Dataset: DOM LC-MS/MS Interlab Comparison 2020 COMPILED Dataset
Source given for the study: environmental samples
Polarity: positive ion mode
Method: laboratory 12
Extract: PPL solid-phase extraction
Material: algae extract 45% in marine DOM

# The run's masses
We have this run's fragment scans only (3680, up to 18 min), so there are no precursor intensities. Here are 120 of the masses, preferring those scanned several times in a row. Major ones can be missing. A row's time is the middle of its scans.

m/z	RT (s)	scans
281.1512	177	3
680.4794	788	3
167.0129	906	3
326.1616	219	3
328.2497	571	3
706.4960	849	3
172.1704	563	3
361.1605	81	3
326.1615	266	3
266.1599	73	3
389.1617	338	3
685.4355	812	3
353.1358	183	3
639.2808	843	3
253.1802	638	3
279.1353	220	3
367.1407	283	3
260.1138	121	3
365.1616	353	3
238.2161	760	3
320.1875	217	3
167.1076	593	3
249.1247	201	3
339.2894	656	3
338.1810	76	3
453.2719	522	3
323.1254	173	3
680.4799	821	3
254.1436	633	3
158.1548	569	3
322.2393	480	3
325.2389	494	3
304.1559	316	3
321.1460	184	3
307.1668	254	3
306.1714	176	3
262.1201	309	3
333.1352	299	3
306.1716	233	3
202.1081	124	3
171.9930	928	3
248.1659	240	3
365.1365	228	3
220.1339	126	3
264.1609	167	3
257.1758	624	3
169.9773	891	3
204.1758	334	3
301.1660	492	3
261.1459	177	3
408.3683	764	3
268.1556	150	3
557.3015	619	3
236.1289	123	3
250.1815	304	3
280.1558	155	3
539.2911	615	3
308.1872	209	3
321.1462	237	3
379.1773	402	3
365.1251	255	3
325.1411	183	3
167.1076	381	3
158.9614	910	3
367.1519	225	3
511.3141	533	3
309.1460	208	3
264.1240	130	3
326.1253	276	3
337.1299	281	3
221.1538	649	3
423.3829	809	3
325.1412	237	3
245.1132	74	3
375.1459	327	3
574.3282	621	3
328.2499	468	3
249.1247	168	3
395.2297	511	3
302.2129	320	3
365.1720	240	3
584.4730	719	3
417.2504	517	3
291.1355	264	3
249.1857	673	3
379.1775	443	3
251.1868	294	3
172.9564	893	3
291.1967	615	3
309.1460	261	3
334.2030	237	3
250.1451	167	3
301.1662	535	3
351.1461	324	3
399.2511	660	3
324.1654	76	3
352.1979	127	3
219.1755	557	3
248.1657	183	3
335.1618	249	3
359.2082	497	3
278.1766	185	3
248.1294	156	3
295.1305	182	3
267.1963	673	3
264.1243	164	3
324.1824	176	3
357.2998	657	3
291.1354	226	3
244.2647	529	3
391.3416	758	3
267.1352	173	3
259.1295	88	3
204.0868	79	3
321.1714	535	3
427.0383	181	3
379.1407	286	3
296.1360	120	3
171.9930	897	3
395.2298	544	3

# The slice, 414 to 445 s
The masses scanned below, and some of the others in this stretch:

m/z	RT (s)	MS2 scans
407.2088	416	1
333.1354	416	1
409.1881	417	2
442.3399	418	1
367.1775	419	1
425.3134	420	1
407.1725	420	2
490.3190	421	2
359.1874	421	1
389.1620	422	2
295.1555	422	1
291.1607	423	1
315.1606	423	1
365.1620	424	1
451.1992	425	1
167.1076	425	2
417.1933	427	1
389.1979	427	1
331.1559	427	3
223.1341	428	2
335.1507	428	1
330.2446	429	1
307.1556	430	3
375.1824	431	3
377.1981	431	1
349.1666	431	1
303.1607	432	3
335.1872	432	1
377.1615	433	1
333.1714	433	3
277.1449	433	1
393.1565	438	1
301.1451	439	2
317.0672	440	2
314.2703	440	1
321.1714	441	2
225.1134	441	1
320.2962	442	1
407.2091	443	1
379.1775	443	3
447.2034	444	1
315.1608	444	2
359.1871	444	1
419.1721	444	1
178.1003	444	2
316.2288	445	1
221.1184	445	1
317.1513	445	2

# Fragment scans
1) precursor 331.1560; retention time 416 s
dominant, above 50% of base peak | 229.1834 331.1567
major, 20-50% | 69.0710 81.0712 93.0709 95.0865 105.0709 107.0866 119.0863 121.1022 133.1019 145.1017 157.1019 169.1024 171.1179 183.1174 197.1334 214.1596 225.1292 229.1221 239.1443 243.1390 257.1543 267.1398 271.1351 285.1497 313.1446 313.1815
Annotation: Likely formula C19H22O5 ([M+H]+, ion C19H23O5+). Estimated probability 0.94.
Assigned peaks: 69.0710 C5H9+; 81.0712 C6H9+; 93.0709 C7H9+; 95.0865 C7H11+; 105.0709 C8H9+; 107.0866 C8H11+; 119.0863 C9H11+; 145.1017 C11H13+ loss of C8H10O5; 157.1019 C12H13+ loss of C7H10O5; 169.1024 C13H13+ loss of C6H10O5; 171.1179 C13H15+ loss of C6H8O5; 183.1174 C14H15+ loss of C5H8O5; 197.1334 C15H17+ loss of C4H6O5; 225.1292 C16H17O+ loss of C3H6O4; 239.1443 C17H19O+ loss of C2H4O4; 243.1390 C16H19O2+ loss of C3H4O3; 257.1543 C17H21O2+ loss of C2H2O3; 267.1398 C18H19O2+ loss of CH2O2 + H2O; 271.1351 C17H19O3+ loss of C2H4O2; 285.1497 C18H21O3+ loss of CH2O2; 313.1446 C19H21O4+ loss of H2O; 331.1567 precursor

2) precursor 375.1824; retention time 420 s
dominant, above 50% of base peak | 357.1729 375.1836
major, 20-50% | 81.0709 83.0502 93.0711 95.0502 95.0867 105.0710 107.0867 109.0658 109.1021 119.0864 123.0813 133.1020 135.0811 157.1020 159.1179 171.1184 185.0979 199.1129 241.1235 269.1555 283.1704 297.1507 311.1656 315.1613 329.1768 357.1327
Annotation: Composition C21H27O6+; not identified further. Estimated probability 1.00.
Assigned peaks: 81.0709 C6H9+; 83.0502 C5H7O+; 93.0711 C7H9+; 95.0502 C6H7O+; 95.0867 C7H11+; 105.0710 C8H9+; 107.0867 C8H11+; 109.0658 C7H9O+; 109.1021 C8H13+; 119.0864 C9H11+; 157.1020 C12H13+; 159.1179 C12H15+; 171.1184 C13H15+; 185.0979 C13H13O+ loss of C8H14O5; 199.1129 C14H15O+ loss of C7H12O5; 241.1235 C16H17O2+ loss of C5H10O4; 269.1555 C18H21O2+ loss of C3H6O4; 283.1704 C19H23O2+ loss of C2H4O4; 297.1507 C19H21O3+ loss of C2H6O3; 311.1656 C20H23O3+ loss of CH2O2 + H2O; 315.1613 C19H23O4+ loss of C2H4O2; 329.1768 C20H25O4+ loss of CH2O2; 357.1729 C21H25O5+ loss of H2O; 375.1836 precursor

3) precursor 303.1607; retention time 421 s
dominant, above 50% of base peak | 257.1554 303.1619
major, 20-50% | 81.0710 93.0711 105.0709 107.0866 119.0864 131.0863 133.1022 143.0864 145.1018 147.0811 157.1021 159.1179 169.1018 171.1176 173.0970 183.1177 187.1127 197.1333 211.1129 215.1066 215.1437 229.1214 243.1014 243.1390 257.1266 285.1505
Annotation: Composition C18H23O4+; not identified further. Estimated probability 1.00.
Assigned peaks: 81.0710 C6H9+; 93.0711 C7H9+; 105.0709 C8H9+ loss of C10H14O4; 107.0866 C8H11+ loss of C10H12O4; 119.0864 C9H11+ loss of C9H12O4; 131.0863 C10H11+ loss of C8H12O4; 143.0864 C11H11+ loss of C7H12O4; 145.1018 C11H13+ loss of C7H10O4; 147.0811 C10H11O+ loss of C8H12O3; 157.1021 C12H13+ loss of C6H10O4; 159.1179 C12H15+ loss of C6H8O4; 169.1018 C13H13+ loss of C5H10O4; 171.1176 C13H15+ loss of C5H8O4; 173.0970 C12H13O+ loss of C6H10O3; 183.1177 C14H15+ loss of C4H8O4; 187.1127 C13H15O+ loss of C5H8O3; 197.1333 C15H17+ loss of C3H6O4; 211.1129 C15H15O+ loss of C3H8O3; 215.1437 C15H19O+ loss of C3H4O3; 243.1390 C16H19O2+ loss of C2H4O2; 257.1554 C17H21O2+ loss of CH2O2; 285.1505 C18H21O3+ loss of H2O; 303.1619 precursor

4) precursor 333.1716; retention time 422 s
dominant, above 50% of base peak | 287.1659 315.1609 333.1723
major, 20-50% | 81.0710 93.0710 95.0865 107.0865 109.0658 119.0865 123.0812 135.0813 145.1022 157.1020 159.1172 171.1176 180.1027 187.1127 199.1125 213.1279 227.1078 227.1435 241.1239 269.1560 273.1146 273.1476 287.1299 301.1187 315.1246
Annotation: Composition C19H25O5+; not identified further. Estimated probability 0.99.
Assigned peaks: 81.0710 C6H9+; 93.0710 C7H9+; 95.0865 C7H11+; 107.0865 C8H11+; 109.0658 C7H9O+; 119.0865 C9H11+; 145.1022 C11H13+ loss of C8H12O5; 157.1020 C12H13+ loss of C7H12O5; 159.1172 C12H15+ loss of C7H10O5; 171.1176 C13H15+ loss of C6H10O5; 187.1127 C13H15O+ loss of C6H10O4; 199.1125 C14H15O+ loss of C5H10O4; 213.1279 C15H17O+ loss of C4H8O4; 227.1078 C15H15O2+ loss of C4H10O3; 227.1435 C16H19O+ loss of C3H6O4; 241.1239 C16H17O2+ loss of C3H8O3; 269.1560 C18H21O2+ loss of CH2O2 + H2O; 273.1146 C16H17O4+ loss of C3H8O; 287.1299 C17H19O4+ loss of C2H6O; 287.1659 C18H23O3+ loss of CH2O2; 315.1609 C19H23O4+ loss of H2O; 333.1723 precursor

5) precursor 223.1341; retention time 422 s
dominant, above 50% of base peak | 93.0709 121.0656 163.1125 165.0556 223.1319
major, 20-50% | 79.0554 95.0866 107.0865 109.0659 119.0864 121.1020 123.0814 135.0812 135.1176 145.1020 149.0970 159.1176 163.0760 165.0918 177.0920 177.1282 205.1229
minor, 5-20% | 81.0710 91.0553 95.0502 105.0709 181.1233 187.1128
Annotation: Precursor loses H2O to 205.1229, CH2O2 to 177.1282, C2H4O2 to 163.1125, CH2O2 + H2O to 159.1176. Low-mass fragments fit 159.1176 C12H15+, 145.1020 C11H13+, 135.1176 C10H15+, 121.0656 C8H9O+, 119.0864 C9H11+, 109.0659 C7H9O+, 107.0865 C8H11+, 105.0709 C8H9+, 95.0866 C7H11+, 95.0502 C6H7O+, 93.0709 C7H9+, 91.0553 C7H7+, 81.0710 C6H9+, 79.0554 C6H7+. Often a marker: 91.0553 (benzyl or tropylium); isomers are possible. Formula: undetermined. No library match.

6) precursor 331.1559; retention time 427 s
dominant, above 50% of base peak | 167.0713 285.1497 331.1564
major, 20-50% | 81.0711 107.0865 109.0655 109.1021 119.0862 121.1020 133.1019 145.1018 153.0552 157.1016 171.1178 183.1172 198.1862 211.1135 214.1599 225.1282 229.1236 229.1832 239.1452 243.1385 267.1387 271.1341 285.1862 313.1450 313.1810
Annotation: Composition C19H23O5+; not identified further. Estimated probability 1.00.
Assigned peaks: 81.0711 C6H9+; 107.0865 C8H11+; 109.0655 C7H9O+; 109.1021 C8H13+; 119.0862 C9H11+; 145.1018 C11H13+ loss of C8H10O5; 153.0552 C8H9O3+ loss of C11H14O2; 157.1016 C12H13+ loss of C7H10O5; 167.0713 C9H11O3+ loss of C10H12O2; 171.1178 C13H15+ loss of C6H8O5; 183.1172 C14H15+ loss of C5H8O5; 211.1135 C15H15O+ loss of C4H8O4; 225.1282 C16H17O+ loss of C3H6O4; 229.1236 C15H17O2+ loss of C4H6O3; 239.1452 C17H19O+ loss of C2H4O4; 243.1385 C16H19O2+ loss of C3H4O3; 267.1387 C18H19O2+ loss of CH2O2 + H2O; 271.1341 C17H19O3+ loss of C2H4O2; 285.1497 C18H21O3+ loss of CH2O2; 313.1450 C19H21O4+ loss of H2O; 331.1564 precursor

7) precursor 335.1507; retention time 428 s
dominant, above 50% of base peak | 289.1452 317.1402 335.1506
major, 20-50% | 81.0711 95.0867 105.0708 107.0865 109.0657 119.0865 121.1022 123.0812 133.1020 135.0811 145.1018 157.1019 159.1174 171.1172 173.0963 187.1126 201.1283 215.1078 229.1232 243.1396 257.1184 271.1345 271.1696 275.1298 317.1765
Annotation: Likely formula C18H22O6 ([M+H]+, ion C18H23O6+). Estimated probability 0.70.
Assigned peaks: 81.0711 C6H9+; 95.0867 C7H11+; 105.0708 C8H9+; 107.0865 C8H11+; 109.0657 C7H9O+; 119.0865 C9H11+; 145.1018 C11H13+ loss of C7H10O6; 157.1019 C12H13+ loss of C6H10O6; 159.1174 C12H15+ loss of C6H8O6; 171.1172 C13H15+ loss of C5H8O6; 173.0963 C12H13O+ loss of C6H10O5; 187.1126 C13H15O+ loss of C5H8O5; 201.1283 C14H17O+ loss of C4H6O5; 215.1078 C14H15O2+ loss of C4H8O4; 229.1232 C15H17O2+ loss of C3H6O4; 243.1396 C16H19O2+ loss of C2H4O4; 257.1184 C16H17O3+ loss of C2H6O3; 271.1345 C17H19O3+ loss of CH2O2 + H2O; 275.1298 C16H19O4+ loss of C2H4O2; 289.1452 C17H21O4+ loss of CH2O2; 317.1402 C18H21O5+ loss of H2O; 335.1506 precursor

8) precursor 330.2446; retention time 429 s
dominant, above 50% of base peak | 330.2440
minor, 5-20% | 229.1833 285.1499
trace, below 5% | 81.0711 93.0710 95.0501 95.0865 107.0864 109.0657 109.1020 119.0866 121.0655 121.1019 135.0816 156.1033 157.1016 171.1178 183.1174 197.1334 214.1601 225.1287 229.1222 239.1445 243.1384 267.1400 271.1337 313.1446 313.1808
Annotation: Ion formula probably C21H32NO2+. Estimated probability 0.58.
Assigned peaks: 81.0711 C6H9+; 93.0710 C7H9+; 95.0501 C6H7O+; 95.0865 C7H11+; 107.0864 C8H11+; 109.0657 C7H9O+; 109.1020 C8H13+; 119.0866 C9H11+; 121.0655 C8H9O+; 156.1033 C8H14NO2+ loss of C13H18; 157.1016 C12H13+ loss of C9H19NO2; 171.1178 C13H15+ loss of C8H17NO2; 183.1174 C14H15+ loss of C7H17NO2; 197.1334 C15H17+ loss of C6H15NO2; 214.1601 C15H20N+ loss of C6H12O2; 229.1833 C16H23N+•; 243.1384 C16H19O2+ loss of C5H13N; 330.2440 precursor

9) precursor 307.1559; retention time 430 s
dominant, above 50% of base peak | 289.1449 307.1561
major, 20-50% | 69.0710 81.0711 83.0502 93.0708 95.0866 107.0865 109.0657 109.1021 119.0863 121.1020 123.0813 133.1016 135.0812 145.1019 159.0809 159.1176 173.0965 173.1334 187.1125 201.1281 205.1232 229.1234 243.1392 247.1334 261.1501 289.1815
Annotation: Level 3: related to the [M+H]+ ion of a known compound, CC(C(=O)O)=C1CCC2(C)CCC(=O)C(C)C2C1=O, with +C2H2O (+42.0106 Da). Likely C17H22O5, observed as [M+H]+. Treat the relationship as a lead only.
Assigned peaks: 69.0710 C5H9+; 81.0711 C6H9+; 83.0502 C5H7O+; 93.0708 C7H9+; 95.0866 C7H11+; 107.0865 C8H11+; 109.0657 C7H9O+ loss of C10H14O4; 119.0863 C9H11+ loss of C8H12O5; 145.1019 C11H13+ loss of C6H10O5; 159.0809 C11H11O+ loss of C6H12O4; 159.1176 C12H15+ loss of C5H8O5; 173.0965 C12H13O+ loss of C5H10O4; 173.1334 C13H17+ loss of C4H6O5; 187.1125 C13H15O+ loss of C4H8O4; 201.1281 C14H17O+ loss of C3H6O4; 205.1232 C13H17O2+ loss of C4H6O3; 229.1234 C15H17O2+ loss of C2H6O3; 243.1392 C16H19O2+ loss of CH2O2 + H2O; 247.1334 C15H19O3+ loss of C2H4O2; 261.1501 C16H21O3+ loss of CH2O2; 289.1449 C17H21O4+ loss of H2O; 307.1561 precursor

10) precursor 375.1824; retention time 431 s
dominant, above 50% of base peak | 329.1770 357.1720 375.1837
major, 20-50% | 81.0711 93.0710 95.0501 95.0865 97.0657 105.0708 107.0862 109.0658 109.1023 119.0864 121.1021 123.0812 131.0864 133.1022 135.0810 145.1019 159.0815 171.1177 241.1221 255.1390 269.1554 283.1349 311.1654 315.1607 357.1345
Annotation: Likely formula C21H26O6 ([M+H]+, ion C21H27O6+). Estimated probability 0.83.
Assigned peaks: 81.0711 C6H9+; 93.0710 C7H9+; 95.0501 C6H7O+; 95.0865 C7H11+; 97.0657 C6H9O+; 105.0708 C8H9+; 107.0862 C8H11+; 109.0658 C7H9O+; 109.1023 C8H13+; 119.0864 C9H11+; 131.0864 C10H11+; 145.1019 C11H13+; 159.0815 C11H11O+; 171.1177 C13H15+; 255.1390 C17H19O2+ loss of C4H8O4; 269.1554 C18H21O2+ loss of C3H6O4; 283.1349 C18H19O3+ loss of C3H8O3; 311.1654 C20H23O3+ loss of CH2O2 + H2O; 315.1607 C19H23O4+ loss of C2H4O2; 329.1770 C20H25O4+ loss of CH2O2; 357.1720 C21H25O5+ loss of H2O; 375.1837 precursor
Structure candidates for C21H26O6 [M+H]+, most likely first: CC(C)C12OC1C1OC13C1(C)CCC4=C(COC4=O)C1CC1OC13C2(C)O, p=4%; CC(C)C12OC1C1OC13C1(OC1CC1(C)C4=C(CCC13C)C(=O)OC4)C2O, p=4%; COC1C2(C(C)C)OC2C2OC23C2(C)CCC4=C(COC4=O)C2CC2OC213, p=3%; CC1OC(=O)C2=C1C1CC3OC34C(O)C3(C(C)C)OC3C3OC34C1(C)CC2, p=3%; not listed, p=86%

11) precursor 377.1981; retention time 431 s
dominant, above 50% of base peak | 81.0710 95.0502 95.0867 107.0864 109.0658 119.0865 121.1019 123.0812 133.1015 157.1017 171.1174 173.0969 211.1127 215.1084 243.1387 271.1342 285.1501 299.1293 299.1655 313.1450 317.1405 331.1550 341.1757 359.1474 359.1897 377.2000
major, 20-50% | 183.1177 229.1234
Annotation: Likely formula C21H28O6 ([M+H]+, ion C21H29O6+). Estimated probability 0.86.
Assigned peaks: 81.0710 C6H9+; 95.0502 C6H7O+; 95.0867 C7H11+; 107.0864 C8H11+; 109.0658 C7H9O+; 119.0865 C9H11+; 157.1017 C12H13+; 171.1174 C13H15+; 173.0969 C12H13O+; 183.1177 C14H15+ loss of C7H14O6; 211.1127 C15H15O+ loss of C6H14O5; 215.1084 C14H15O2+ loss of C7H14O4; 229.1234 C15H17O2+ loss of C6H12O4; 243.1387 C16H19O2+ loss of C5H10O4; 271.1342 C17H19O3+ loss of C4H10O3; 285.1501 C18H21O3+ loss of C3H8O3; 299.1293 C18H19O4+; 299.1655 C19H23O3+ loss of C2H6O3; 313.1450 C19H21O4+; 317.1405 C18H21O5+ loss of C3H8O; 331.1550 C19H23O5+ loss of C2H6O; 341.1757 C21H25O4+ loss of 2 H2O; 377.2000 precursor

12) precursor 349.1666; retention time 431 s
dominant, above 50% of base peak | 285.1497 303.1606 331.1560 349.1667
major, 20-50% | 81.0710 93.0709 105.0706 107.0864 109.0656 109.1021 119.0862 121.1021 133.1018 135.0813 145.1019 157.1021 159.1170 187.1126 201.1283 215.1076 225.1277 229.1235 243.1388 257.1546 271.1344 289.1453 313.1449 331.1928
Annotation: Likely formula C19H24O6 ([M+H]+, ion C19H25O6+). Estimated probability 0.76.
Assigned peaks: 81.0710 C6H9+; 93.0709 C7H9+; 105.0706 C8H9+; 107.0864 C8H11+; 109.0656 C7H9O+; 109.1021 C8H13+; 119.0862 C9H11+; 145.1019 C11H13+; 157.1021 C12H13+ loss of C7H12O6; 159.1170 C12H15+ loss of C7H10O6; 187.1126 C13H15O+ loss of C6H10O5; 201.1283 C14H17O+ loss of C5H8O5; 215.1076 C14H15O2+ loss of C5H10O4; 225.1277 C16H17O+ loss of C3H8O5; 229.1235 C15H17O2+ loss of C4H8O4; 243.1388 C16H19O2+ loss of C3H6O4; 257.1546 C17H21O2+ loss of C2H4O4; 271.1344 C17H19O3+ loss of C2H6O3; 285.1497 C18H21O3+ loss of CH2O2 + H2O; 289.1453 C17H21O4+ loss of C2H4O2; 303.1606 C18H23O4+ loss of CH2O2; 313.1449 C19H21O4+ loss of 2 H2O; 331.1560 C19H23O5+ loss of H2O; 349.1667 precursor

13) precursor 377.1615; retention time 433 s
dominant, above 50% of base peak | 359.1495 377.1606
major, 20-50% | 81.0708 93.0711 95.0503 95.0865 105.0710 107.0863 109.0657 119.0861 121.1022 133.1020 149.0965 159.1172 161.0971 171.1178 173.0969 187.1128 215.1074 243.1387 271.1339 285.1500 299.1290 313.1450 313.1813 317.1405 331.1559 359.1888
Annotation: Composition C20H25O7+; not identified further. Estimated probability 0.99.
Assigned peaks: 81.0708 C6H9+; 93.0711 C7H9+; 95.0503 C6H7O+; 95.0865 C7H11+; 105.0710 C8H9+; 107.0863 C8H11+; 109.0657 C7H9O+; 119.0861 C9H11+; 149.0965 C10H13O+; 159.1172 C12H15+; 161.0971 C11H13O+; 171.1178 C13H15+; 173.0969 C12H13O+; 187.1128 C13H15O+ loss of C7H10O6; 215.1074 C14H15O2+ loss of C6H10O5; 243.1387 C16H19O2+ loss of C4H6O5; 271.1339 C17H19O3+ loss of C3H6O4; 285.1500 C18H21O3+ loss of C2H4O4; 299.1290 C18H19O4+ loss of C2H6O3; 313.1450 C19H21O4+ loss of CH2O2 + H2O; 317.1405 C18H21O5+ loss of C2H4O2; 331.1559 C19H23O5+ loss of CH2O2; 359.1495 C20H23O6+ loss of H2O; 377.1606 precursor

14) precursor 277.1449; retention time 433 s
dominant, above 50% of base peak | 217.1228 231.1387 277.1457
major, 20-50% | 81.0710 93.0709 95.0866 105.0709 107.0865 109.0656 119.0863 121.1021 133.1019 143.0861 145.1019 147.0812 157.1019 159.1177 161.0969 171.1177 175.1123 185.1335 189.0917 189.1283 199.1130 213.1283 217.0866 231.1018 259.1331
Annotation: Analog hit: parthenolide | C=C1C(=O)OC2C1CCC(C)=CCCC1(C)OC21 | [M+H]+ | delta +27.9949 | +CO. So [M+H]+ of C16H20O4. Treat the relationship as a lead only.
Assigned peaks: 81.0710 C6H9+ loss of C10H12O4; 93.0709 C7H9+ loss of C9H12O4; 95.0866 C7H11+ loss of C9H10O4; 105.0709 C8H9+ loss of C8H12O4; 107.0865 C8H11+ loss of C8H10O4; 109.0656 C7H9O+ loss of C9H12O3; 119.0863 C9H11+ loss of C7H10O4; 143.0861 C11H11+ loss of C5H10O4; 145.1019 C11H13+ loss of C5H8O4; 147.0812 C10H11O+ loss of C6H10O3; 157.1019 C12H13+ loss of C4H8O4; 159.1177 C12H15+ loss of C4H6O4; 161.0969 C11H13O+ loss of C5H8O3; 171.1177 C13H15+ loss of C3H6O4; 175.1123 C12H15O+ loss of C4H6O3; 185.1335 C14H17+ loss of C2H4O4; 189.0917 C12H13O2+ loss of C4H8O2; 189.1283 C13H17O+ loss of C3H4O3; 199.1130 C14H15O+ loss of C2H6O3; 213.1283 C15H17O+ loss of CH2O2 + H2O; 217.0866 C13H13O3+ loss of C3H8O; 217.1228 C14H17O2+ loss of C2H4O2; 231.1018 C14H15O3+ loss of C2H6O; 231.1387 C15H19O2+ loss of CH2O2; 259.1331 C16H19O3+ loss of H2O; 277.1457 precursor

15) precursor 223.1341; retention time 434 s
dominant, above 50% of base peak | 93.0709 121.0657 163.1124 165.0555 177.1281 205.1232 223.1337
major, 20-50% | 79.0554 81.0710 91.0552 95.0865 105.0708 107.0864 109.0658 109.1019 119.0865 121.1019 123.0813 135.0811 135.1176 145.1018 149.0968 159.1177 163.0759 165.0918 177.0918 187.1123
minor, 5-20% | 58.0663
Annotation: Composition C13H19O3+; not identified further. Estimated probability 1.00.
Assigned peaks: 79.0554 C6H7+ loss of C7H12O3; 81.0710 C6H9+ loss of C7H10O3; 91.0552 C7H7+ loss of C6H12O3; 93.0709 C7H9+ loss of C6H10O3; 95.0865 C7H11+ loss of C6H8O3; 105.0708 C8H9+ loss of C5H10O3; 107.0864 C8H11+ loss of C5H8O3; 109.0658 C7H9O+ loss of C6H10O2; 109.1019 C8H13+ loss of C5H6O3; 119.0865 C9H11+ loss of C4H8O3; 121.0657 C8H9O+ loss of C5H10O2; 135.1176 C10H15+ loss of C3H4O3; 145.1018 C11H13+ loss of C2H6O3; 149.0968 C10H13O+ loss of C3H6O2; 159.1177 C12H15+ loss of CH2O2 + H2O; 163.0759 C10H11O2+ loss of C3H8O; 163.1124 C11H15O+ loss of C2H4O2; 165.0555 C9H9O3+ loss of C4H10; 165.0918 C10H13O2+ loss of C3H6O; 177.0918 C11H13O2+ loss of C2H6O; 177.1281 C12H17O+ loss of CH2O2; 187.1123 C13H15O+ loss of 2 H2O; 205.1232 C13H17O2+ loss of H2O; 223.1337 precursor

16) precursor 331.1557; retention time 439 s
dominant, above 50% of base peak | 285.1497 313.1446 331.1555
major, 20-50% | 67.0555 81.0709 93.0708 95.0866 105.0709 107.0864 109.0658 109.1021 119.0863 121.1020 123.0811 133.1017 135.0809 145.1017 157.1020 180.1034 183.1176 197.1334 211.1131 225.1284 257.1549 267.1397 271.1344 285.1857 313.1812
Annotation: Composition C19H23O5+; not identified further. Estimated probability 1.00.
Assigned peaks: 67.0555 C5H7+; 81.0709 C6H9+; 93.0708 C7H9+; 95.0866 C7H11+; 105.0709 C8H9+; 107.0864 C8H11+; 109.0658 C7H9O+; 109.1021 C8H13+; 119.0863 C9H11+; 145.1017 C11H13+ loss of C8H10O5; 157.1020 C12H13+ loss of C7H10O5; 183.1176 C14H15+ loss of C5H8O5; 197.1334 C15H17+ loss of C4H6O5; 211.1131 C15H15O+ loss of C4H8O4; 225.1284 C16H17O+ loss of C3H6O4; 257.1549 C17H21O2+ loss of C2H2O3; 267.1397 C18H19O2+ loss of CH2O2 + H2O; 271.1344 C17H19O3+ loss of C2H4O2; 285.1497 C18H21O3+ loss of CH2O2; 313.1446 C19H21O4+ loss of H2O; 331.1555 precursor

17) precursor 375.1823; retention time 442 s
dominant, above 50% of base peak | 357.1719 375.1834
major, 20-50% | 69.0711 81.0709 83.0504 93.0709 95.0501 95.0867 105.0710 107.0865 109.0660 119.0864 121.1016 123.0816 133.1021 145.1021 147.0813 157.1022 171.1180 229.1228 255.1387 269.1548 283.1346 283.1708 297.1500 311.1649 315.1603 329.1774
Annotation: Composition C21H27O6+; not identified further. Estimated probability 0.99.
Assigned peaks: 69.0711 C5H9+; 81.0709 C6H9+; 83.0504 C5H7O+; 93.0709 C7H9+; 95.0501 C6H7O+; 95.0867 C7H11+; 105.0710 C8H9+; 107.0865 C8H11+; 109.0660 C7H9O+; 119.0864 C9H11+; 145.1021 C11H13+; 147.0813 C10H11O+; 157.1022 C12H13+; 171.1180 C13H15+; 229.1228 C15H17O2+ loss of C6H10O4; 255.1387 C17H19O2+ loss of C4H8O4; 269.1548 C18H21O2+ loss of C3H6O4; 283.1346 C18H19O3+ loss of C3H8O3; 283.1708 C19H23O2+ loss of C2H4O4; 297.1500 C19H21O3+ loss of C2H6O3; 311.1649 C20H23O3+ loss of CH2O2 + H2O; 315.1603 C19H23O4+ loss of C2H4O2; 329.1774 C20H25O4+ loss of CH2O2; 357.1719 C21H25O5+ loss of H2O; 375.1834 precursor

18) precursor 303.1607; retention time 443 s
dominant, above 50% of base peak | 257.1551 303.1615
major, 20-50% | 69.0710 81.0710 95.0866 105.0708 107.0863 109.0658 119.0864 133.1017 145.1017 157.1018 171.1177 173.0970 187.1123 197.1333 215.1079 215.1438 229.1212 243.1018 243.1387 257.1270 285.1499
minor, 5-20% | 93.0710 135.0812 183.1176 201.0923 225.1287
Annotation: Composition C18H23O4+; not identified further. Estimated probability 1.00.
Assigned peaks: 69.0710 C5H9+; 81.0710 C6H9+; 93.0710 C7H9+; 95.0866 C7H11+; 105.0708 C8H9+ loss of C10H14O4; 107.0863 C8H11+ loss of C10H12O4; 109.0658 C7H9O+ loss of C11H14O3; 119.0864 C9H11+ loss of C9H12O4; 145.1017 C11H13+ loss of C7H10O4; 157.1018 C12H13+ loss of C6H10O4; 171.1177 C13H15+ loss of C5H8O4; 173.0970 C12H13O+ loss of C6H10O3; 183.1176 C14H15+ loss of C4H8O4; 187.1123 C13H15O+ loss of C5H8O3; 197.1333 C15H17+ loss of C3H6O4; 201.0923 C13H13O2+ loss of C5H10O2; 215.1079 C14H15O2+ loss of C4H8O2; 215.1438 C15H19O+ loss of C3H4O3; 225.1287 C16H17O+ loss of C2H6O3; 243.1018 C15H15O3+ loss of C3H8O; 243.1387 C16H19O2+ loss of C2H4O2; 257.1551 C17H21O2+ loss of CH2O2; 285.1499 C18H21O3+ loss of H2O; 303.1615 precursor

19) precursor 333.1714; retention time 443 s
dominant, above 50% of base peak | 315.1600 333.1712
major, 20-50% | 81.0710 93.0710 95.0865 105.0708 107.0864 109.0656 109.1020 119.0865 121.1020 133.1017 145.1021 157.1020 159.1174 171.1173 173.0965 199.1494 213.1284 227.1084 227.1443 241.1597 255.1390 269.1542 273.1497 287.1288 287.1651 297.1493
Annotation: Composition C19H25O5+; not identified further. Estimated probability 1.00.
Assigned peaks: 81.0710 C6H9+; 93.0710 C7H9+; 95.0865 C7H11+; 105.0708 C8H9+; 107.0864 C8H11+; 109.0656 C7H9O+; 109.1020 C8H13+; 119.0865 C9H11+; 145.1021 C11H13+ loss of C8H12O5; 157.1020 C12H13+ loss of C7H12O5; 159.1174 C12H15+ loss of C7H10O5; 171.1173 C13H15+ loss of C6H10O5; 173.0965 C12H13O+ loss of C7H12O4; 199.1494 C15H19+ loss of C4H6O5; 213.1284 C15H17O+ loss of C4H8O4; 227.1084 C15H15O2+ loss of C4H10O3; 227.1443 C16H19O+ loss of C3H6O4; 241.1597 C17H21O+ loss of C2H4O4; 255.1390 C17H19O2+ loss of C2H6O3; 269.1542 C18H21O2+ loss of CH2O2 + H2O; 273.1497 C17H21O3+ loss of C2H4O2; 287.1288 C17H19O4+ loss of C2H6O; 287.1651 C18H23O3+ loss of CH2O2; 297.1493 C19H21O3+ loss of 2 H2O; 315.1600 C19H23O4+ loss of H2O; 333.1712 precursor

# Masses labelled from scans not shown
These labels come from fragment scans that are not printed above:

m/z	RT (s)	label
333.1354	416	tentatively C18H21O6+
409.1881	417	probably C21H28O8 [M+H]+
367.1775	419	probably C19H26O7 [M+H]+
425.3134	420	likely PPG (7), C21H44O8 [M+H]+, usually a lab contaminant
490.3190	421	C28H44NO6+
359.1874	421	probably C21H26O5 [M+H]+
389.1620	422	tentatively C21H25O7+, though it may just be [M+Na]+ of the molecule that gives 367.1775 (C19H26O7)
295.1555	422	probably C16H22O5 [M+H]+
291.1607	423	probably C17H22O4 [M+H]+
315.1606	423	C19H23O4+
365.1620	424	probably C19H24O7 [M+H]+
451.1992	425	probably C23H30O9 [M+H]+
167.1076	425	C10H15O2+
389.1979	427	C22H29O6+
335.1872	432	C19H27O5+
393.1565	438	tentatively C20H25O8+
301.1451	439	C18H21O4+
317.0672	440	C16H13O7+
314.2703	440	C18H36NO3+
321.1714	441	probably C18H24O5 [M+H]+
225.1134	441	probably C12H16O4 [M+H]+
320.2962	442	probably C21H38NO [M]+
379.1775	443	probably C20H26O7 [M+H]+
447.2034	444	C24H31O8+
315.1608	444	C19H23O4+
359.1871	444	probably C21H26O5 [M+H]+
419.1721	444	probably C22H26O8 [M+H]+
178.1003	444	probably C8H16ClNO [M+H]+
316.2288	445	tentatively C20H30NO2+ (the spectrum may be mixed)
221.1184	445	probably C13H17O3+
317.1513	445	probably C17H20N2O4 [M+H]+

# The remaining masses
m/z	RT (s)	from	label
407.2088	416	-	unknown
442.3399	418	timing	probably [M+NH4]+ of the molecule that gives 425.3134 (likely PPG (7)), usually a lab contaminant
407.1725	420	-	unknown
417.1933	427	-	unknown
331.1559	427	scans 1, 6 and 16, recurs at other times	probably C19H22O5 [M+H]+ (perhaps background, or a peak's tail)
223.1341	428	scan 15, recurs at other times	C13H19O3+ (perhaps background, or a peak's tail)
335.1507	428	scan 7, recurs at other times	probably C18H22O6 [M+H]+ (perhaps background, or a peak's tail)
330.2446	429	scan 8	tentatively C21H32NO2+
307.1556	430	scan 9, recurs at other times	probably C17H22O5 [M+H]+ (perhaps background, or a peak's tail)
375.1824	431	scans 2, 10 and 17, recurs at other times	probably C21H26O6 [M+H]+ (perhaps background, or a peak's tail)
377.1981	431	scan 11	probably C21H28O6 [M+H]+
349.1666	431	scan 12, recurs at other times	probably C19H24O6 [M+H]+ (perhaps background, or a peak's tail)
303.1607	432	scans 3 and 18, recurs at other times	C18H23O4+ (perhaps background, or a peak's tail)
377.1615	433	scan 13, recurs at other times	C20H25O7+ (perhaps background, or a peak's tail)
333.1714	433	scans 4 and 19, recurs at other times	C19H25O5+ (perhaps background, or a peak's tail)
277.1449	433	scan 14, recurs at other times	probably C16H20O4 [M+H]+ (perhaps background, or a peak's tail)
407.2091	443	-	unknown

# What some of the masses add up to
- At 420 s, 2 masses probably come from one molecule, likely PPG (7) (C21H44O8), usually a lab contaminant: 425.3134 [M+H]+ and 442.3399 [M+NH4]+.